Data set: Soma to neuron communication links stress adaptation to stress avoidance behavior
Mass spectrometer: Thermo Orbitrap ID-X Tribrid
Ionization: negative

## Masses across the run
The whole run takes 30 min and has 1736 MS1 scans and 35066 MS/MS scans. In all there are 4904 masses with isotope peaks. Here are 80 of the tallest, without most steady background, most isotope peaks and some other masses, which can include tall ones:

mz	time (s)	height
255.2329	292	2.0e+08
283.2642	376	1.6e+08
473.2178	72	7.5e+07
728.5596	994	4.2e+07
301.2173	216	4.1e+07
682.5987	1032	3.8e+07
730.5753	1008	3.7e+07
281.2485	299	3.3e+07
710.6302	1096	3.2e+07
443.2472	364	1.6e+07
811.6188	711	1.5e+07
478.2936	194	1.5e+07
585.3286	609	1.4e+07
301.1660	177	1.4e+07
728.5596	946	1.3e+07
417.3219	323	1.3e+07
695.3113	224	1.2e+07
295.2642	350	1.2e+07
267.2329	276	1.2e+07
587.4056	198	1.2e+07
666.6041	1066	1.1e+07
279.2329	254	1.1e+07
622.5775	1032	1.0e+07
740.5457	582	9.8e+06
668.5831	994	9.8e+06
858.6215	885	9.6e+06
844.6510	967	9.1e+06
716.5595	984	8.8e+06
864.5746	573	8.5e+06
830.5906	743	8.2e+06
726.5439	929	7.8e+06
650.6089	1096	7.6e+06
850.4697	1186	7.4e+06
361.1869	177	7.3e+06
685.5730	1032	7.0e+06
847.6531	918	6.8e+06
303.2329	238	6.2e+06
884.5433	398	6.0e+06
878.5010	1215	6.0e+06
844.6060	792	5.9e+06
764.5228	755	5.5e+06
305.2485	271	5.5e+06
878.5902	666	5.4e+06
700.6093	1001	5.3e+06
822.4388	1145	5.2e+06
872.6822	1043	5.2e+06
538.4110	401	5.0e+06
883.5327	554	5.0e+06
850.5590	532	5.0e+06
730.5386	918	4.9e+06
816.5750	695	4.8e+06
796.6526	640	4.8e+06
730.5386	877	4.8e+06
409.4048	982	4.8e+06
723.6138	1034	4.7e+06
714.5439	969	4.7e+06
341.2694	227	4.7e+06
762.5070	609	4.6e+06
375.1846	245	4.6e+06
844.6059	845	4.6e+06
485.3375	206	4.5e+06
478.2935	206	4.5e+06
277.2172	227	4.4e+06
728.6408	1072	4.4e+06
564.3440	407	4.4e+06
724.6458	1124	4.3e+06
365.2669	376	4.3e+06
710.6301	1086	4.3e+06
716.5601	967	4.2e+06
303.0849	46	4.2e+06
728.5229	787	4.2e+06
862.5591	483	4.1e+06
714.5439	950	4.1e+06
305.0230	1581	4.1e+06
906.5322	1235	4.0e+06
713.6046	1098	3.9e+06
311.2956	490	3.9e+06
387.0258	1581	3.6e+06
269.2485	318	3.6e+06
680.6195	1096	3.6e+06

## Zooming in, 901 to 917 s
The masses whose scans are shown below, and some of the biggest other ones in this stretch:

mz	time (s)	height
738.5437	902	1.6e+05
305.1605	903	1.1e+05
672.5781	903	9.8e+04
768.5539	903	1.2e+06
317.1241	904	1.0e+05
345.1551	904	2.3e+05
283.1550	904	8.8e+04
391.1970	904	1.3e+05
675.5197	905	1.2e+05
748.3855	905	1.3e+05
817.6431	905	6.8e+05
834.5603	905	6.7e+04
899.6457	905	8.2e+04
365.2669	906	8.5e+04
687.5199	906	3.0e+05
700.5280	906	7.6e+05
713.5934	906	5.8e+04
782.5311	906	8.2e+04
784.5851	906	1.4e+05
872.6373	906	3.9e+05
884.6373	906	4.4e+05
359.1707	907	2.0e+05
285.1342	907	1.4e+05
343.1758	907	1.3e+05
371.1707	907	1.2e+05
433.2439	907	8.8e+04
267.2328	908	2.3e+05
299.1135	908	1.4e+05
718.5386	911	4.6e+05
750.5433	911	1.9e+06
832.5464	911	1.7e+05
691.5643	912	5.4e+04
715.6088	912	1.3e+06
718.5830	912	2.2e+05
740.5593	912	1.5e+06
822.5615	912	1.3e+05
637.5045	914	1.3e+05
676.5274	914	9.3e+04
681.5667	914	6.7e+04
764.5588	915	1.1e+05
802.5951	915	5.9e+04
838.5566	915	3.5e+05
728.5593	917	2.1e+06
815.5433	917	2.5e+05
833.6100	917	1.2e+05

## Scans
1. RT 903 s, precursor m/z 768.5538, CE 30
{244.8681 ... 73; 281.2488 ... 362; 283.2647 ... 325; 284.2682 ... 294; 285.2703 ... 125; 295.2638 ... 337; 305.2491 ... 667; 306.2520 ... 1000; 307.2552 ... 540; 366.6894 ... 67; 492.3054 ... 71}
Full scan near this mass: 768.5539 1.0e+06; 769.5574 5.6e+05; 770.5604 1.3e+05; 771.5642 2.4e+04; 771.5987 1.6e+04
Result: Fragments: 305.2491 C20H33O2-, 281.2488 C18H33O2-. Ion formula C43H79NO8P-; adduct and structure open. Estimated probability 1.00.

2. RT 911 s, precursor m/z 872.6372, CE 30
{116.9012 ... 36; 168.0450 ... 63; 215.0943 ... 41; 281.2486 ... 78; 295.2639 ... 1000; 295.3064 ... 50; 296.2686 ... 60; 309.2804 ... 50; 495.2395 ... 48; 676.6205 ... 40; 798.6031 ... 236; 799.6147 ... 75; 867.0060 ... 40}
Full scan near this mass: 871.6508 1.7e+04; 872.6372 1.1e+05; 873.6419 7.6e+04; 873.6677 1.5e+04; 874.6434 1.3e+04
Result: Assigned ions: 798.6031 C45H85NO8P-, 295.2639 C19H35O2-. Level 3: PC 19:1_19:1 | C46H88NO8P | [M+CH3COO]-.

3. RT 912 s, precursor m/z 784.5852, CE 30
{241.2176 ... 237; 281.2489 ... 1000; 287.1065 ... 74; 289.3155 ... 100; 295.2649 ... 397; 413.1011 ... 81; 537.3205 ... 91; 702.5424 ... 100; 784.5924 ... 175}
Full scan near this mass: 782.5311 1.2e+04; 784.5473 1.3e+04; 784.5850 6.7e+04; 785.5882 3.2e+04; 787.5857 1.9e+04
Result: Assigned product ions: 702.5424 C39H77NO7P-, 295.2649 C19H35O2-, 281.2489 C18H33O2-, 241.2176 C15H29O2-. C44H83NO8P-; most likely C44H84NO8P as [M-H]-. No structure assigned. Estimated probability 0.94. Class: Glycerophospholipids.

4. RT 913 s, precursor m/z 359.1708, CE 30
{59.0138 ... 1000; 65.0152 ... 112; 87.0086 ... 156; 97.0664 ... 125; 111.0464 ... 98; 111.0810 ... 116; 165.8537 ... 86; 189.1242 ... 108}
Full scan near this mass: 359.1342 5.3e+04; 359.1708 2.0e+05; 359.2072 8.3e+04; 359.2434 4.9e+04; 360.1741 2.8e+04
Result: Ion formula C17H27O8-; adduct and structure open. Estimated probability 0.97.

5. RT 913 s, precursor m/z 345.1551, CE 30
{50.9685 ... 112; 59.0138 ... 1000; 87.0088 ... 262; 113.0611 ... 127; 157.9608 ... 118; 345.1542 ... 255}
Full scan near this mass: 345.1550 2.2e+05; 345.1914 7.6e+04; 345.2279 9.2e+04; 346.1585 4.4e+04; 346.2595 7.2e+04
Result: Assigned ions: 87.0088 C3H3O3-, 59.0138 C2H3O2-. Ion formula C16H25O8-; adduct and structure open. Estimated probability 0.93.

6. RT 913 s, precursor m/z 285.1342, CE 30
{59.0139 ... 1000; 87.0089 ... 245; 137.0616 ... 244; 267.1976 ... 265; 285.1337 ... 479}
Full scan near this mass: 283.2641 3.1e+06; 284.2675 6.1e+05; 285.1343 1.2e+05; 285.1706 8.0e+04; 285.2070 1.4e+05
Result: Peaks explained: 137.0616 C8H9O2-, 87.0089 C3H3O3-, 59.0139 C2H3O2-. C14H21O6-; most likely C14H22O6 as [M-H]-. No structure assigned. Estimated probability 0.73. The spectrum may be mixed.

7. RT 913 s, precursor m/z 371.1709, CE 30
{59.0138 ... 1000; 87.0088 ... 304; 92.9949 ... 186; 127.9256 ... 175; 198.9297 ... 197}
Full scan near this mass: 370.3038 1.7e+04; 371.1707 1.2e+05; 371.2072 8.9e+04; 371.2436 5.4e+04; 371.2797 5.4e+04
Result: Assigned ions: 87.0088 C3H3O3-, 59.0138 C2H3O2-. Tentative composition C18H27O8-. Estimated probability 0.81. The spectrum may be mixed.

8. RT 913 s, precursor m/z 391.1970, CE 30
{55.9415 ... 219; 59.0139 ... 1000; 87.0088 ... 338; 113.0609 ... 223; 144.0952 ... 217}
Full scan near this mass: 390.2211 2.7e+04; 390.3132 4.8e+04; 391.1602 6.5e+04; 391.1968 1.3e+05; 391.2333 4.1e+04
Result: Fragment formulas: 113.0609 C6H9O2-, 87.0088 C3H3O3-, 59.0139 C2H3O2-. Tentative composition C18H31O9-. Estimated probability 0.82. The spectrum may be mixed.

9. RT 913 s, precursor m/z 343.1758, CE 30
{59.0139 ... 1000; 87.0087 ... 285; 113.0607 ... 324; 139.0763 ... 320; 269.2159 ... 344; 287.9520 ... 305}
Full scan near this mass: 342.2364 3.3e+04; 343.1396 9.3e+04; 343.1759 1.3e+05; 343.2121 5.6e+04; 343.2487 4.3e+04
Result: Fragments: 139.0763 C8H11O2-, 113.0607 C6H9O2-, 87.0087 C3H3O3-, 59.0139 C2H3O2-. Ion formula C17H27O7-; adduct and structure open. Estimated probability 0.99.

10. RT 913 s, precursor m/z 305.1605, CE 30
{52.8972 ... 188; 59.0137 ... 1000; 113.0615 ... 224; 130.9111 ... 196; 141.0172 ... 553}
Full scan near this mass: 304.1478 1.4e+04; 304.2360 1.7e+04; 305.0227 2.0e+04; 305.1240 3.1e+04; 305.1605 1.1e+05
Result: Peaks explained: 113.0615 C6H9O2-, 59.0137 C2H3O2-. Tentative composition C14H25O7-. Estimated probability 0.56.

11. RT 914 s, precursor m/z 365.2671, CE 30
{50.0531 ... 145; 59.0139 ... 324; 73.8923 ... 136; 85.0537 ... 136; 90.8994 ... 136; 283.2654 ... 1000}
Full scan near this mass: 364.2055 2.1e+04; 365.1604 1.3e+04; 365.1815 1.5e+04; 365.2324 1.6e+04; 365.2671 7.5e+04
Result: Ion formula C20H38NaO4-; adduct and structure open. Another ion of the same compound would help confirm this.

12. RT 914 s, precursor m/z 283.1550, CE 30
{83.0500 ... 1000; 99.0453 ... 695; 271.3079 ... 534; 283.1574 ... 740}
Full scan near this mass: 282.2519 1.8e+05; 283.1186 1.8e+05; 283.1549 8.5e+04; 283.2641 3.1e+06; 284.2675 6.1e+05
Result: Assigned ions: 99.0453 C5H7O2-, 83.0500 C5H7O-. Ion formula C15H23O5-; adduct and structure open. Estimated probability 0.91.

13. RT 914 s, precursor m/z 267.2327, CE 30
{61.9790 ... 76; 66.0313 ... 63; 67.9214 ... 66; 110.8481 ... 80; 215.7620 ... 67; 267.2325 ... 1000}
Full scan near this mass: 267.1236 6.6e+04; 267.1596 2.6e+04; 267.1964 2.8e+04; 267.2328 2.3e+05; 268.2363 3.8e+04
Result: Tentative composition C17H31O2-. Possibly formed in the source.

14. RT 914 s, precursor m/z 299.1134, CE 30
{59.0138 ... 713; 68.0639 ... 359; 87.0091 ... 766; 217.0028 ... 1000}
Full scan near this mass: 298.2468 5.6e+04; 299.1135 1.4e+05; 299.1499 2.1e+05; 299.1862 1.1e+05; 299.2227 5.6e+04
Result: Assigned ions: 87.0091 C3H3O3-, 59.0138 C2H3O2-. Tentative composition C14H19O7-. Estimated probability 0.54. The spectrum may be mixed.

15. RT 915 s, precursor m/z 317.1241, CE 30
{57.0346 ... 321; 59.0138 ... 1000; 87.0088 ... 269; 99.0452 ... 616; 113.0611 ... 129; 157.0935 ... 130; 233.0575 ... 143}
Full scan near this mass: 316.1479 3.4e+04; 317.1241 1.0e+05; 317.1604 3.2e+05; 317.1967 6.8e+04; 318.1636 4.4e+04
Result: Peaks explained: 99.0452 C5H7O2-, 59.0138 C2H3O2-, 57.0346 C3H5O-. Tentative composition C14H21O8-. Estimated probability 0.57. The spectrum may be mixed.

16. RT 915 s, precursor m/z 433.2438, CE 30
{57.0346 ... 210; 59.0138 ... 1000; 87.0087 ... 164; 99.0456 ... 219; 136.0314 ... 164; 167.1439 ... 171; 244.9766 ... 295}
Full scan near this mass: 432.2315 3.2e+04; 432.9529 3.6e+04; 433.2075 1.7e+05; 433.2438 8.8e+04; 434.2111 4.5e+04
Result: Fragments: 167.1439 C11H19O-, 99.0456 C5H7O2-, 87.0087 C3H3O3-, 59.0138 C2H3O2-, 57.0346 C3H5O-. Tentative composition C21H37O9-. Estimated probability 0.62. The spectrum may be mixed.

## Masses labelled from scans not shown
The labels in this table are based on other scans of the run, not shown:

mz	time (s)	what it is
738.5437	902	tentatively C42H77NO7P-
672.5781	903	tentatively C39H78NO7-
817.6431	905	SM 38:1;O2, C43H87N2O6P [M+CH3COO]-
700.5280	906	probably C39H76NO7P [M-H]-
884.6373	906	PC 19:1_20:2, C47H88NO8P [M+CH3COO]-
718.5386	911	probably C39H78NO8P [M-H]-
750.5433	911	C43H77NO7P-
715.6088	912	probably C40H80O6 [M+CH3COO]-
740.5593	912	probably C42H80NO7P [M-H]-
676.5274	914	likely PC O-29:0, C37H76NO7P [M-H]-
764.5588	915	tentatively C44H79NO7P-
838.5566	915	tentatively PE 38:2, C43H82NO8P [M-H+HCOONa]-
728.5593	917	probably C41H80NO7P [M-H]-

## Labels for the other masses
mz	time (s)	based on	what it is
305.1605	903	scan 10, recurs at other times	tentatively C14H25O7- (perhaps background, or a peak's tail)
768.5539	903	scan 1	C43H79NO8P-
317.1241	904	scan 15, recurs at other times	tentatively C14H21O8- (the spectrum may be mixed) (perhaps background, or a peak's tail)
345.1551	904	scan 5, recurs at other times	C16H25O8- (perhaps background, or a peak's tail)
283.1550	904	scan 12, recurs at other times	C15H23O5- (perhaps background, or a peak's tail)
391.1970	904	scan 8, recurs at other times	tentatively C18H31O9- (the spectrum may be mixed) (perhaps background, or a peak's tail)
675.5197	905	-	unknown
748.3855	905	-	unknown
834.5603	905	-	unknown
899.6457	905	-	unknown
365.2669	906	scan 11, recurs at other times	probably C20H38NaO4- (perhaps background, or a peak's tail)
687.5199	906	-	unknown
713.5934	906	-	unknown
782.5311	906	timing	probably [M-H+CH3COONa]- of the molecule that gives 700.5280 (C39H76NO7P)
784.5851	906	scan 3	probably C44H84NO8P [M-H]-
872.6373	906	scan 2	PC 19:1_19:1, C46H88NO8P [M+CH3COO]-
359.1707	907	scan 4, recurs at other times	C17H27O8- (perhaps background, or a peak's tail)
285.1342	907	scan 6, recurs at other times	probably C14H22O6 [M-H]- (the spectrum may be mixed) (perhaps background, or a peak's tail)
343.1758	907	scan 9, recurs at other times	C17H27O7- (perhaps background, or a peak's tail)
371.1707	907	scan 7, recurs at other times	tentatively C18H27O8- (the spectrum may be mixed) (perhaps background, or a peak's tail)
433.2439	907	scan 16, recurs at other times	tentatively C21H37O9- (the spectrum may be mixed) (perhaps background, or a peak's tail)
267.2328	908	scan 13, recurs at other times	tentatively C17H31O2- (perhaps background, or a peak's tail)
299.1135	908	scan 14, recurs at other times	tentatively C14H19O7- (the spectrum may be mixed) (perhaps background, or a peak's tail)
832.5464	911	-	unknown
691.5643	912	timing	probably [M+Cl]- of the molecule that gives 715.6088 (C40H80O6)
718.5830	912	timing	probably [M+NO3]- of the molecule that gives 715.6088 (C40H80O6)
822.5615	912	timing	probably [M-H+CH3COONa]- of the molecule that gives 740.5593 (C42H80NO7P)
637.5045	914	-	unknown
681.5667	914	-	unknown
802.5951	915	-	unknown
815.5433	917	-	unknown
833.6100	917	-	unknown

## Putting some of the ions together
- At 906 s, 2 masses probably come from one molecule, C39H76NO7P: 700.5280 [M-H]- and 782.5311 [M-H+CH3COONa]-.
- At 912 s, 2 masses probably come from one molecule, C42H80NO7P: 740.5593 [M-H]- and 822.5615 [M-H+CH3COONa]-.
- At 912 s, 3 masses probably come from one molecule, C40H80O6: 715.6088 [M+CH3COO]-, 691.5643 [M+Cl]- and 718.5830 [M+NO3]-.